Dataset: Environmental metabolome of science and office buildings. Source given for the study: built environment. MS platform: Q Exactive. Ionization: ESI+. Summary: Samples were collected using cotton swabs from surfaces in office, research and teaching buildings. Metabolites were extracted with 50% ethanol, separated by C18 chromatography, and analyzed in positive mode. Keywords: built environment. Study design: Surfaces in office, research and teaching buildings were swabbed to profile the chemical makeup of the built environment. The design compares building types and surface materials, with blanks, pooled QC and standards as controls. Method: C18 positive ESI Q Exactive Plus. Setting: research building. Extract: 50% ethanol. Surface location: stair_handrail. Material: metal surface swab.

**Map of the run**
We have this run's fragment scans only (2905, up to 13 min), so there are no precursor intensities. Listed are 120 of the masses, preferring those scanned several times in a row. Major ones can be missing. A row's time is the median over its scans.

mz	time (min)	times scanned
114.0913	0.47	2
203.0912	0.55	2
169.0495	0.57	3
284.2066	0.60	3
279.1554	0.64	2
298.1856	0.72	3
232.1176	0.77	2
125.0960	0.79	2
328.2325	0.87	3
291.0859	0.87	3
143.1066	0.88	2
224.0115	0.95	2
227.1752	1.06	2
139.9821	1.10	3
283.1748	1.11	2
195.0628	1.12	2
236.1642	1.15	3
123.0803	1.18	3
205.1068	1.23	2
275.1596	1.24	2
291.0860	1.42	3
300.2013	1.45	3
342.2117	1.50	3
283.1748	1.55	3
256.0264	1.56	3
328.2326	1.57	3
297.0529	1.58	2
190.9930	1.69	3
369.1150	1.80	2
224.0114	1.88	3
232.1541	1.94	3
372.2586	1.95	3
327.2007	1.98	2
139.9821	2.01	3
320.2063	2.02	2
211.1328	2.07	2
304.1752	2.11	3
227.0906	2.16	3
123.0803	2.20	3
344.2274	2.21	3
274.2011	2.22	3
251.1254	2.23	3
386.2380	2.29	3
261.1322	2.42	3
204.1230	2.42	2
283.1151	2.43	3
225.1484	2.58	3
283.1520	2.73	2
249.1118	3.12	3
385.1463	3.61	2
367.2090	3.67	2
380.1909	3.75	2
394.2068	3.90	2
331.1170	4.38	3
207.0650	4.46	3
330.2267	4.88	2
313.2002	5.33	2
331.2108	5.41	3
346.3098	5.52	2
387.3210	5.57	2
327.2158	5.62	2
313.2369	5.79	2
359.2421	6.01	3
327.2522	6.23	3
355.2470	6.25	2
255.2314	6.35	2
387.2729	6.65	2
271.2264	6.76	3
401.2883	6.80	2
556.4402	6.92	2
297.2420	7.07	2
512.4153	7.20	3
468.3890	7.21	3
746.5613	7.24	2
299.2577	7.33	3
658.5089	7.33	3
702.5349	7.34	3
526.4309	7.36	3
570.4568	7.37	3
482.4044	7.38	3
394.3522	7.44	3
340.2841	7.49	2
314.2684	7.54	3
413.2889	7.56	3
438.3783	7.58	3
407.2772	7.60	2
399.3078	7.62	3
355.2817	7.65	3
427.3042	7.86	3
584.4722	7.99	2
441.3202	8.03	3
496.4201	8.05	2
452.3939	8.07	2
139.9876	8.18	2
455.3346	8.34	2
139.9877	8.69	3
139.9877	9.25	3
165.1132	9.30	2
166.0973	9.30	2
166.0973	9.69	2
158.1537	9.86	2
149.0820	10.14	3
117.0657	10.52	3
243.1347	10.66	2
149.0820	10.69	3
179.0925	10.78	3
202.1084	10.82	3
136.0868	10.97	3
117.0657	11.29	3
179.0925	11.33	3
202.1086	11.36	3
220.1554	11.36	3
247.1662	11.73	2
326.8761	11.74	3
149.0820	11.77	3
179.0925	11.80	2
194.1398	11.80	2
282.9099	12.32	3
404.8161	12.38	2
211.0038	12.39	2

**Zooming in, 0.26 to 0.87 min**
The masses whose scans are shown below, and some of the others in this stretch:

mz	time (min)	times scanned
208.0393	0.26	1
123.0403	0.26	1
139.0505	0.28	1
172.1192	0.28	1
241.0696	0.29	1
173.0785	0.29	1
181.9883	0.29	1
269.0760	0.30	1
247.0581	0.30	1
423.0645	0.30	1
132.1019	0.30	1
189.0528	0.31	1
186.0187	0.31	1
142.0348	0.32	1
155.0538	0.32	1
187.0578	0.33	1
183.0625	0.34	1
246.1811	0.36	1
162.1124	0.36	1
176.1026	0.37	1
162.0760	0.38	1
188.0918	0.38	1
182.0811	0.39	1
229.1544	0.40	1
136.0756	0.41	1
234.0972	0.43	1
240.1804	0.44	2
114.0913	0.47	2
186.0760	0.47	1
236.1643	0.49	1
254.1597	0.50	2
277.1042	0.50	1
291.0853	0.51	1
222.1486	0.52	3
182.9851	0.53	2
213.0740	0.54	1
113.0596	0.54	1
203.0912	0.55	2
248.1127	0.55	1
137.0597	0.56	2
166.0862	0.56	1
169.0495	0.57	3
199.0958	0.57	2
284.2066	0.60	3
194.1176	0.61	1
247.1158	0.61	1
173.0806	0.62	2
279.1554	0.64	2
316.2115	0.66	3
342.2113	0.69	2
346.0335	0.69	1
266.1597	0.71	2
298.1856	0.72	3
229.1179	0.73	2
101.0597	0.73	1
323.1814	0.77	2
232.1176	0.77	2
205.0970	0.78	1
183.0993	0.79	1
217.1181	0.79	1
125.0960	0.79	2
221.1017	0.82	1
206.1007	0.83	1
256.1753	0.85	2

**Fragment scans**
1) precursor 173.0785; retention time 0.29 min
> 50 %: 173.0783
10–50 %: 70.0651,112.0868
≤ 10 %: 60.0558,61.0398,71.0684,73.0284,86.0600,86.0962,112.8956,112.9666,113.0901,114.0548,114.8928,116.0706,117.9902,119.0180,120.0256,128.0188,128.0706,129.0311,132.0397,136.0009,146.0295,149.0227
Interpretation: Fragments with one fitting formula: 128.0706 C6H10NO2+, 116.0706 C5H10NO2+, 114.0548 C5H8NO2+, 112.0868 C5H10N3+, 70.0651 C4H8N+. Commonly read as 70.0651 (proline immonium), though other structures fit.

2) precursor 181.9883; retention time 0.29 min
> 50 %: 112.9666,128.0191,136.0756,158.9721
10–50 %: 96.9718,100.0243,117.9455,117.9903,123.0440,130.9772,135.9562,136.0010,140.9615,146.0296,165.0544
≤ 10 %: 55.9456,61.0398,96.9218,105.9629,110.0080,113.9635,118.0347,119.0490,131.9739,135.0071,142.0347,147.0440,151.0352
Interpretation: Reads as inorganic or metal-containing ion. A better scan would help confirm this.

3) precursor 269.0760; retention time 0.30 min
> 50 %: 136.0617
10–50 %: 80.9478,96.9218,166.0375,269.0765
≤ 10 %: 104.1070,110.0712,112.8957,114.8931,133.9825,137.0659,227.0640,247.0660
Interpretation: Fragments with one fitting formula: 136.0617 C5H6N5+. Commonly read as 136.0617 (protonated adenine), though other structures fit.

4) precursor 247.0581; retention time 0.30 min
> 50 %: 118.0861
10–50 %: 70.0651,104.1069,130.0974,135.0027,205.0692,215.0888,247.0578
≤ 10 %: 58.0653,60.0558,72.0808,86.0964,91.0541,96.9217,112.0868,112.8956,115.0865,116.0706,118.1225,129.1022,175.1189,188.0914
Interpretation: Fragments with one fitting formula: 130.0974 C5H12N3O+, 118.0861 C5H12NO2+, 112.0868 C5H10N3+, 91.0541 C7H7+, 70.0651 C4H8N+.

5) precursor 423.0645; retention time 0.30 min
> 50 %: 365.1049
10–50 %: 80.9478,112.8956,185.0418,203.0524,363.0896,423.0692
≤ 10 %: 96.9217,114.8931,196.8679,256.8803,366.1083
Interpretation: Reads as metal adduct ion.

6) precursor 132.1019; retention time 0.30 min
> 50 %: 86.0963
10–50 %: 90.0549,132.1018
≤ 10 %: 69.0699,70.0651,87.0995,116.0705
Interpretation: Tentatively Leucine, CC(C)CC(N)C(=O)O or a related isomer (C6H13NO2, [M+H]+). Likely class: Carboxylic acids and derivatives.
Peak formulas, by exact mass:
  132.1018: C6H14NO2+ (precursor)
  90.0549: C3H8NO2+ (C3H6 lost)
  86.0963: C5H12N+ (CH2O2 lost)
  70.0651: C4H8N+ (C2H6O2 lost)
  69.0699: C5H9+ (CH5NO2 lost)

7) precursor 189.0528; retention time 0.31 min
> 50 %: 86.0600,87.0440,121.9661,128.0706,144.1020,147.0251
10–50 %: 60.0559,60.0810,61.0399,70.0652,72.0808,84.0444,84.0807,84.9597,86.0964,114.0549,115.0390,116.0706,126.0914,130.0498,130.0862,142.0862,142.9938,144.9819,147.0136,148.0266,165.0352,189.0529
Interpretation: Fragments with one fitting formula: 115.0390 C5H7O3+, 87.0440 C4H7O2+, 86.0600 C4H8NO+, 84.0807 C5H10N+, 84.0444 C4H6NO+, 72.0808 C4H10N+, 70.0652 C4H8N+, 60.0810 C3H10N+. Commonly read as 84.0807 (lysine or pipecolate immonium), 84.0444 (glutamate or glutamine fragment), 70.0652 (proline immonium), though other structures fit.

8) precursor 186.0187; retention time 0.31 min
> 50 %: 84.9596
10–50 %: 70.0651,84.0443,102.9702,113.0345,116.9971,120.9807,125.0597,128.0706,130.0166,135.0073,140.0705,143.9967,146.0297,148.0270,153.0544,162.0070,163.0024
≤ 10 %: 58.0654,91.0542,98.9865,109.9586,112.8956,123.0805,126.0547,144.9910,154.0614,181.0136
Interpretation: Likely calcium adduct ion: CaC4H8N3O3+.

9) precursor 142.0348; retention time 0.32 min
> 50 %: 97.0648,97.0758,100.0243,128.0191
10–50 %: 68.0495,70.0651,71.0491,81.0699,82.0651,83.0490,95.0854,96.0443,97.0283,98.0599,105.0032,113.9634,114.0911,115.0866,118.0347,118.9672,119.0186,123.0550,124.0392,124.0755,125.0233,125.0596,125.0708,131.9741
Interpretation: Neutral losses: C2H2O to 100.0243.

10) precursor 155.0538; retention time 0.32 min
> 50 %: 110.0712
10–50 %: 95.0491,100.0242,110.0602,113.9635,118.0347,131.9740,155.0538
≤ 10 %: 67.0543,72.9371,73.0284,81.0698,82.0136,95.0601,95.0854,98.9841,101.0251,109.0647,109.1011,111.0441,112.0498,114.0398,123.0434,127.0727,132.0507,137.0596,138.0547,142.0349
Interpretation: Best ion formula, uncertain: C3H8N4NaO2+. A better scan would help confirm this. Some main peaks are unassigned, so the spectrum may be mixed.

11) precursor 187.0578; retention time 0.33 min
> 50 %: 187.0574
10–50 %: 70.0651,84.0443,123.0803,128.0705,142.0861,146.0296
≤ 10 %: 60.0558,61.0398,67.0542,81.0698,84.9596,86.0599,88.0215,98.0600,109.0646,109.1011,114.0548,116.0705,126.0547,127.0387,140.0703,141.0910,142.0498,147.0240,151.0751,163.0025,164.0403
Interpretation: Fragments with one fitting formula: 142.0498 C6H8NO3+, 114.0548 C5H8NO2+, 84.0443 C4H6NO+. Commonly read as 84.0443 (glutamate or glutamine fragment), though other structures fit.

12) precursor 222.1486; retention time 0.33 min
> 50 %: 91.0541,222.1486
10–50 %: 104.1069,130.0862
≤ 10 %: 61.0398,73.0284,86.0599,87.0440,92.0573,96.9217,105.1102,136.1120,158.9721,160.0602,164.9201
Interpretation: The ion is C13H20NO2+.
Peak formulas, by exact mass:
  222.1486: C13H20NO2+ (precursor)
  136.1120: C9H14N+ (C4H6O2 lost)
  130.0862: C6H12NO2+ (C7H8 lost)
  104.1069: C5H14NO+
  91.0541: C7H7+
  87.0440: C4H7O2+
  86.0599: C4H8NO+
  73.0284: C3H5O2+
Candidates for C13H19NO2 [M]+, with the chance of each:
  4-[benzyl(dimethyl)azaniumyl]butanoate, C[N+](C)(CCCC(=O)[O-])Cc1ccccc1 (10%)
  not listed (90%)

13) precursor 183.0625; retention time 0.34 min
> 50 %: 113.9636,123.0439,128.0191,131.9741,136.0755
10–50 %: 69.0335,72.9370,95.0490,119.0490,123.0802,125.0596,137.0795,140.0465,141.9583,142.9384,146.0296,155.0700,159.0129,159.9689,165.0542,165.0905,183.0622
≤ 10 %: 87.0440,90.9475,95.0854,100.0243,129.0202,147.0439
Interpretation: Best ion formula, uncertain: C7H12NaO4+. Another ion of the same compound would help confirm this. Some main peaks are unassigned, so the spectrum may be mixed.

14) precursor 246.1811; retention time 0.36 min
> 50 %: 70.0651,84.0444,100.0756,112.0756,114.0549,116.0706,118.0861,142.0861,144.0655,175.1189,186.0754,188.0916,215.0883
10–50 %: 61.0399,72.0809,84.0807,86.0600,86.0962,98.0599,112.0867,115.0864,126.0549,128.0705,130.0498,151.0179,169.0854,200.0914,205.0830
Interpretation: Best ion formula, uncertain: C11H24N3O3+. This spectrum alone may not be enough to confirm it.
Peak formulas, by exact mass:
  144.0655: C6H10NO3+
  142.0861: C7H12NO2+
  130.0498: C5H8NO3+
  128.0705: C6H10NO2+
  126.0549: C6H8NO2+
  118.0861: C5H12NO2+
  116.0706: C5H10NO2+
  115.0864: C5H11N2O+
  114.0549: C5H8NO2+
  112.0867: C5H10N3+
  112.0756: C6H10NO+
  100.0756: C5H10NO+
  98.0599: C5H8NO+
  86.0962: C5H12N+
  86.0600: C4H8NO+
  84.0807: C5H10N+
  84.0444: C4H6NO+
  72.0809: C4H10N+
  70.0651: C4H8N+

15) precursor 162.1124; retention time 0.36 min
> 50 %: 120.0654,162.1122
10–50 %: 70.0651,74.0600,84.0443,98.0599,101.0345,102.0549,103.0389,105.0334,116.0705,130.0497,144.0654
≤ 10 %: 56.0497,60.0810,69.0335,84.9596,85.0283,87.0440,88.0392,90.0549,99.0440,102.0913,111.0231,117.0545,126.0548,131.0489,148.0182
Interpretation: The ion is C7H16NO3+.
Peak formulas, by exact mass:
  162.1122: C7H16NO3+ (precursor)
  120.0654: C4H10NO3+ (C3H6 lost)
  117.0545: C5H9O3+ (C2H7N lost)
  116.0705: C5H10NO2+ (C2H6O lost)
  103.0389: C4H7O3+ (C3H9N lost)
  102.0913: C5H12NO+ (C2H4O2 lost)
  102.0549: C4H8NO2+ (C3H8O lost)
  99.0440: C5H7O2+
  98.0599: C5H8NO+
  90.0549: C3H8NO2+ (C4H8O lost)
  88.0392: C3H6NO2+ (C4H10O lost)
  87.0440: C4H7O2+ (C3H9NO lost)
  85.0283: C4H5O2+
  84.0443: C4H6NO+
  74.0600: C3H8NO+ (C4H8O2 lost)
  70.0651: C4H8N+ (C3H8O3 lost)
  69.0335: C4H5O+
  60.0810: C3H10N+
  56.0497: C3H6N+

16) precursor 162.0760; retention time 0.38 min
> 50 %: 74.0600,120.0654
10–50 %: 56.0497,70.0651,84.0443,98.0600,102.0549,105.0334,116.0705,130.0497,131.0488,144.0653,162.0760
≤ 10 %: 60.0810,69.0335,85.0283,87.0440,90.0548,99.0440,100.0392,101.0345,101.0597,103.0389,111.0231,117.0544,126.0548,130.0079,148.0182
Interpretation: Likely formula C6H11NO4 ([M+H]+, ion C6H12NO4+). Likely class: Carboxylic acids and derivatives.
Peak formulas, by exact mass:
  162.0760: C6H12NO4+ (precursor)
  144.0653: C6H10NO3+ (H2O lost)
  130.0497: C5H8NO3+ (CH4O lost)
  126.0548: C6H8NO2+ (2 H2O lost)
  120.0654: C4H10NO3+ (C2H2O lost)
  117.0544: C5H9O3+ (CH3NO lost)
  116.0705: C5H10NO2+ (CH2O2 lost)
  103.0389: C4H7O3+ (C2H5NO lost)
  102.0549: C4H8NO2+ (C2H4O2 lost)
  101.0597: C5H9O2+ (CH3NO2 lost)
  99.0440: C5H7O2+ (CH5NO2 lost)
  98.0600: C5H8NO+ (CH2O2 + H2O lost)
  90.0548: C3H8NO2+ (C3H4O2 lost)
  87.0440: C4H7O2+ (C2H5NO2 lost)
  85.0283: C4H5O2+ (C2H7NO2 lost)
  84.0443: C4H6NO+ (C2H6O3 lost)
  74.0600: C3H8NO+ (C3H4O3 lost)
  70.0651: C4H8N+ (C2H4O4 lost)
  60.0810: C3H10N+
  56.0497: C3H6N+

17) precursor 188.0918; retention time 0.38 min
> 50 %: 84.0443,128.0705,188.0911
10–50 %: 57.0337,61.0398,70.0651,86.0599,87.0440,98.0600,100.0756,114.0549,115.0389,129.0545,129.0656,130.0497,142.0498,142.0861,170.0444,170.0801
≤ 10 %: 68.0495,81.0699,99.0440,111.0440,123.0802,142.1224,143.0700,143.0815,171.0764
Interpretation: The ion is C8H14NO4+.
Peak formulas, by exact mass:
  188.0911: C8H14NO4+ (precursor)
  170.0801: C8H12NO3+ (H2O lost)
  143.0700: C7H11O3+ (CH3NO lost)
  142.0861: C7H12NO2+ (CH2O2 lost)
  142.0498: C6H8NO3+ (C2H6O lost)
  130.0497: C5H8NO3+ (C3H6O lost)
  129.0545: C6H9O3+ (C2H5NO lost)
  128.0705: C6H10NO2+ (C2H4O2 lost)
  115.0389: C5H7O3+ (C3H7NO lost)
  114.0549: C5H8NO2+ (C3H6O2 lost)
  111.0440: C6H7O2+ (C2H7NO2 lost)
  100.0756: C5H10NO+ (C3H4O3 lost)
  99.0440: C5H7O2+ (C3H7NO2 lost)
  98.0600: C5H8NO+ (C3H6O3 lost)
  87.0440: C4H7O2+
  86.0599: C4H8NO+
  84.0443: C4H6NO+
  81.0699: C6H9+
  70.0651: C4H8N+
  68.0495: C4H6N+
  57.0337: C3H5O+

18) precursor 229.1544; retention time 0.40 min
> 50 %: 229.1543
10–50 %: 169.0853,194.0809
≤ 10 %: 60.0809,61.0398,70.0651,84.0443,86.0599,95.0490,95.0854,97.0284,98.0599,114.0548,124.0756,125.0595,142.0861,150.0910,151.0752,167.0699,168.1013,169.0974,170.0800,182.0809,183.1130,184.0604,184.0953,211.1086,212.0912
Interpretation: Best ion formula, uncertain: C11H21N2O3+.
Peak formulas, by exact mass:
  229.1543: C11H21N2O3+ (precursor)
  183.1130: C9H15N2O2+ (C2H6O lost)
  170.0800: C8H12NO3+ (C3H9N lost)
  169.0974: C8H13N2O2+ (C3H8O lost)
  169.0853: C9H13O3+ (C2H8N2 lost)
  168.1013: C9H14NO2+ (C2H7NO lost)
  151.0752: C9H11O2+
  150.0910: C9H12NO+
  142.0861: C7H12NO2+ (C4H9NO lost)
  125.0595: C7H9O2+
  124.0756: C7H10NO+
  114.0548: C5H8NO2+
  98.0599: C5H8NO+
  97.0284: C5H5O2+
  95.0854: C7H11+
  95.0490: C6H7O+
  86.0599: C4H8NO+
  84.0443: C4H6NO+
  70.0651: C4H8N+
  60.0809: C3H10N+

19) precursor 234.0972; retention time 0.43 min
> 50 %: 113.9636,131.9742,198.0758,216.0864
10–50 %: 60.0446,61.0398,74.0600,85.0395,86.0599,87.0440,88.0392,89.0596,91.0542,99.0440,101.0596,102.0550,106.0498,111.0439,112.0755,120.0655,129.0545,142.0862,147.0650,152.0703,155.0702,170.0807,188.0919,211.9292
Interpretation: Likely formula C9H15NO6 ([M+H]+, ion C9H16NO6+).
Peak formulas, by exact mass:
  216.0864: C9H14NO5+ (H2O lost)
  198.0758: C9H12NO4+ (2 H2O lost)
  188.0919: C8H14NO4+ (CH2O2 lost)
  170.0807: C8H12NO3+ (CH2O2 + H2O lost)
  155.0702: C8H11O3+ (CH5NO3 lost)
  152.0703: C8H10NO2+
  147.0650: C6H11O4+ (C3H5NO2 lost)
  142.0862: C7H12NO2+ (C2H4O4 lost)
  129.0545: C6H9O3+
  120.0655: C4H10NO3+
  112.0755: C6H10NO+
  111.0439: C6H7O2+
  106.0498: C3H8NO3+
  102.0550: C4H8NO2+
  101.0596: C5H9O2+
  99.0440: C5H7O2+
  91.0542: C7H7+
  89.0596: C4H9O2+
  88.0392: C3H6NO2+
  87.0440: C4H7O2+
  86.0599: C4H8NO+
  74.0600: C3H8NO+
  60.0446: C2H6NO+
Candidates for C9H15NO6 [M+H]+, with the chance of each:
  6-[[(1S)-1-carboxy-2-hydroxyethyl]amino]-6-oxohexanoic acid, O=C(O)CCCCC(=O)NC(CO)C(=O)O (in silico) (13%)
  not listed (87%)

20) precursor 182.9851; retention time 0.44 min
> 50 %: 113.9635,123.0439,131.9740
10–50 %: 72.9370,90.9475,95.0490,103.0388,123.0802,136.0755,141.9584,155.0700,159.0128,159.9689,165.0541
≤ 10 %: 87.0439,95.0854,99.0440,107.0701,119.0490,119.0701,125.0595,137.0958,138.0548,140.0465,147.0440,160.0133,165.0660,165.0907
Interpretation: Likely iron adduct ion: FeC5H7N2O2+.

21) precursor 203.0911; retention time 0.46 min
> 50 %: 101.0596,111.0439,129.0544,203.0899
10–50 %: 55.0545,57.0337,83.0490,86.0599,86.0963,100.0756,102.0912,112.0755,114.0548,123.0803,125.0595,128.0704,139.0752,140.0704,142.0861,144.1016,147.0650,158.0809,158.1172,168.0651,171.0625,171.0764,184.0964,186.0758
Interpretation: Neutral losses: CH2O2 + H2O to 139.0752, C6H10O4 to 57.0337. Fragments with one fitting formula: 171.0764 C7H11N2O3+, 158.0809 C7H12NO3+, 147.0650 C6H11O4+, 142.0861 C7H12NO2+, 140.0704 C7H10NO2+, 139.0752 C8H11O2+, 129.0544 C6H9O3+, 128.0704 C6H10NO2+, 125.0595 C7H9O2+, 123.0803 C8H11O+, 112.0755 C6H10NO+, 111.0439 C6H7O2+, 101.0596 C5H9O2+, 100.0756 C5H10NO+, 86.0599 C4H8NO+, 83.0490 C5H7O+, 57.0337 C3H5O+, 55.0545 C4H7+.

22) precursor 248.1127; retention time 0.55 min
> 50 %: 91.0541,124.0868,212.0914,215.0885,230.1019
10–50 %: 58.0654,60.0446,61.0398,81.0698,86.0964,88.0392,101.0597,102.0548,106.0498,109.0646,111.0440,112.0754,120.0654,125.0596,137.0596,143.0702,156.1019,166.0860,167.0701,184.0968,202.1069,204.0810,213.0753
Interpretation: Likely formula C10H17NO6 ([M+H]+, ion C10H18NO6+).
Peak formulas, by exact mass:
  230.1019: C10H16NO5+ (H2O lost)
  213.0753: C10H13O5+ (H2O + NH3 lost)
  212.0914: C10H14NO4+ (2 H2O lost)
  202.1069: C9H16NO4+ (CH2O2 lost)
  184.0968: C9H14NO3+ (CH2O2 + H2O lost)
  167.0701: C9H11O3+
  166.0860: C9H12NO2+
  156.1019: C8H14NO2+ (C2H4O4 lost)
  143.0702: C7H11O3+
  137.0596: C8H9O2+
  125.0596: C7H9O2+
  120.0654: C4H10NO3+
  112.0754: C6H10NO+
  111.0440: C6H7O2+
  109.0646: C7H9O+
  106.0498: C3H8NO3+
  102.0548: C4H8NO2+
  101.0597: C5H9O2+
  91.0541: C7H7+
  88.0392: C3H6NO2+
  86.0964: C5H12N+
  81.0698: C6H9+
  60.0446: C2H6NO+
  58.0654: C3H8N+

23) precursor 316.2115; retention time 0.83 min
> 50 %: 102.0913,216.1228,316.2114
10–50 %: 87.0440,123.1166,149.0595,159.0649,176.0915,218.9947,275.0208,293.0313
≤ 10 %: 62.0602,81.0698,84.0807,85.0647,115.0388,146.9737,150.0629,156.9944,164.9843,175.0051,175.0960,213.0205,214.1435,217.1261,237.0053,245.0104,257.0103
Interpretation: Likely formula C16H29NO5 ([M+H]+, ion C16H30NO5+).
Peak formulas, by exact mass:
  316.2114: C16H30NO5+ (precursor)
  216.1228: C10H18NO4+
  214.1435: C11H20NO3+
  176.0915: C7H14NO4+
  175.0960: C8H15O4+
  159.0649: C7H11O4+
  149.0595: C9H9O2+
  123.1166: C9H15+
  115.0388: C5H7O3+
  102.0913: C5H12NO+
  87.0440: C4H7O2+
  85.0647: C5H9O+
  84.0807: C5H10N+
  81.0698: C6H9+
  62.0602: C2H8NO+
Candidates for C16H29NO5 [M+H]+, with the chance of each:
  COC(=O)CCC(=O)OCCN1C(C)(C)CC(O)CC1(C)C (20%)
  C=C(CC(=O)OC)OOCCN1C(C)(C)CC(O)CC1(C)C (15%)
  not listed (65%)

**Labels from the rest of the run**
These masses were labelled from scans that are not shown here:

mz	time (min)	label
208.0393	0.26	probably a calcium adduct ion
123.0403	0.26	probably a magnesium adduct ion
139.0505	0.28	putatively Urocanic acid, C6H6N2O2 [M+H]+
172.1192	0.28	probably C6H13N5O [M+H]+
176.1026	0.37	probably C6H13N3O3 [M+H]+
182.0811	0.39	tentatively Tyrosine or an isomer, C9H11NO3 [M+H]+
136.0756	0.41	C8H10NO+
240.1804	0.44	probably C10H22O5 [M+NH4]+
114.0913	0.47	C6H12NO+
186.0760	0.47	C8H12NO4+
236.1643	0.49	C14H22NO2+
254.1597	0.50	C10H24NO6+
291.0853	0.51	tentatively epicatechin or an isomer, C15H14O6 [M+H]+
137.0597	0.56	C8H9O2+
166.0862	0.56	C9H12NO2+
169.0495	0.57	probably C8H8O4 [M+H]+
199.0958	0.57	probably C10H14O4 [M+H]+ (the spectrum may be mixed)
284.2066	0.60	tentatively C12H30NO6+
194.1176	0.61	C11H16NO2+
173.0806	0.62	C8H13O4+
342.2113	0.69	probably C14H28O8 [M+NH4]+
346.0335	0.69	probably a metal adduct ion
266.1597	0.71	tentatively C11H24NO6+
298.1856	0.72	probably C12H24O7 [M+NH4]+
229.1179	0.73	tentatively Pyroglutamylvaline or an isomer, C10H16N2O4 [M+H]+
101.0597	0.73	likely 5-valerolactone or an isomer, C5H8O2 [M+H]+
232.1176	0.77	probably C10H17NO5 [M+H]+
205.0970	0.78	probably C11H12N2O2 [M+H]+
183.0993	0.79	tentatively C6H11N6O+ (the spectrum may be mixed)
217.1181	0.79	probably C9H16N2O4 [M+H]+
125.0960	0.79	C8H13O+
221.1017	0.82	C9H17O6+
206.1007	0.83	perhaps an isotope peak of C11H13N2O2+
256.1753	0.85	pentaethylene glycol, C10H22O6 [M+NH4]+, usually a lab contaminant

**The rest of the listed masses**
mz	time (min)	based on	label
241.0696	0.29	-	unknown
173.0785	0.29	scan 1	unknown
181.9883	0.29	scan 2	probably an inorganic or metal-containing ion
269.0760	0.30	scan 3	unknown
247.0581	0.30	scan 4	unknown
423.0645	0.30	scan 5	probably a metal adduct ion
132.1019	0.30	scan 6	tentatively Leucine or an isomer, C6H13NO2 [M+H]+
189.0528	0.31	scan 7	unknown
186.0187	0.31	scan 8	probably a calcium adduct ion
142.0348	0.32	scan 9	unknown
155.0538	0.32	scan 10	tentatively C3H8N4NaO2+ (the spectrum may be mixed)
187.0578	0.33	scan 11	unknown
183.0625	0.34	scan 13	tentatively C7H12NaO4+ (the spectrum may be mixed)
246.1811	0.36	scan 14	tentatively C11H24N3O3+
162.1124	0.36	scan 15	C7H16NO3+
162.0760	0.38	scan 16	probably C6H11NO4 [M+H]+
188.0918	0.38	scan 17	C8H14NO4+
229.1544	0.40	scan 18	tentatively C11H21N2O3+
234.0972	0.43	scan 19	probably C9H15NO6 [M+H]+
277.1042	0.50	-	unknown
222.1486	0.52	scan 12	C13H20NO2+
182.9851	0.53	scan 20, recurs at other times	probably an iron adduct ion (perhaps background, or a peak's tail)
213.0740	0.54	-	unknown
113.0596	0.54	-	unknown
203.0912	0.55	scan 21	unknown
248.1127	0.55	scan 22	probably C10H17NO6 [M+H]+
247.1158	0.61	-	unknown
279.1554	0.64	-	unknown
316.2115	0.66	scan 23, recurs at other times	probably C16H29NO5 [M+H]+ (perhaps background, or a peak's tail)
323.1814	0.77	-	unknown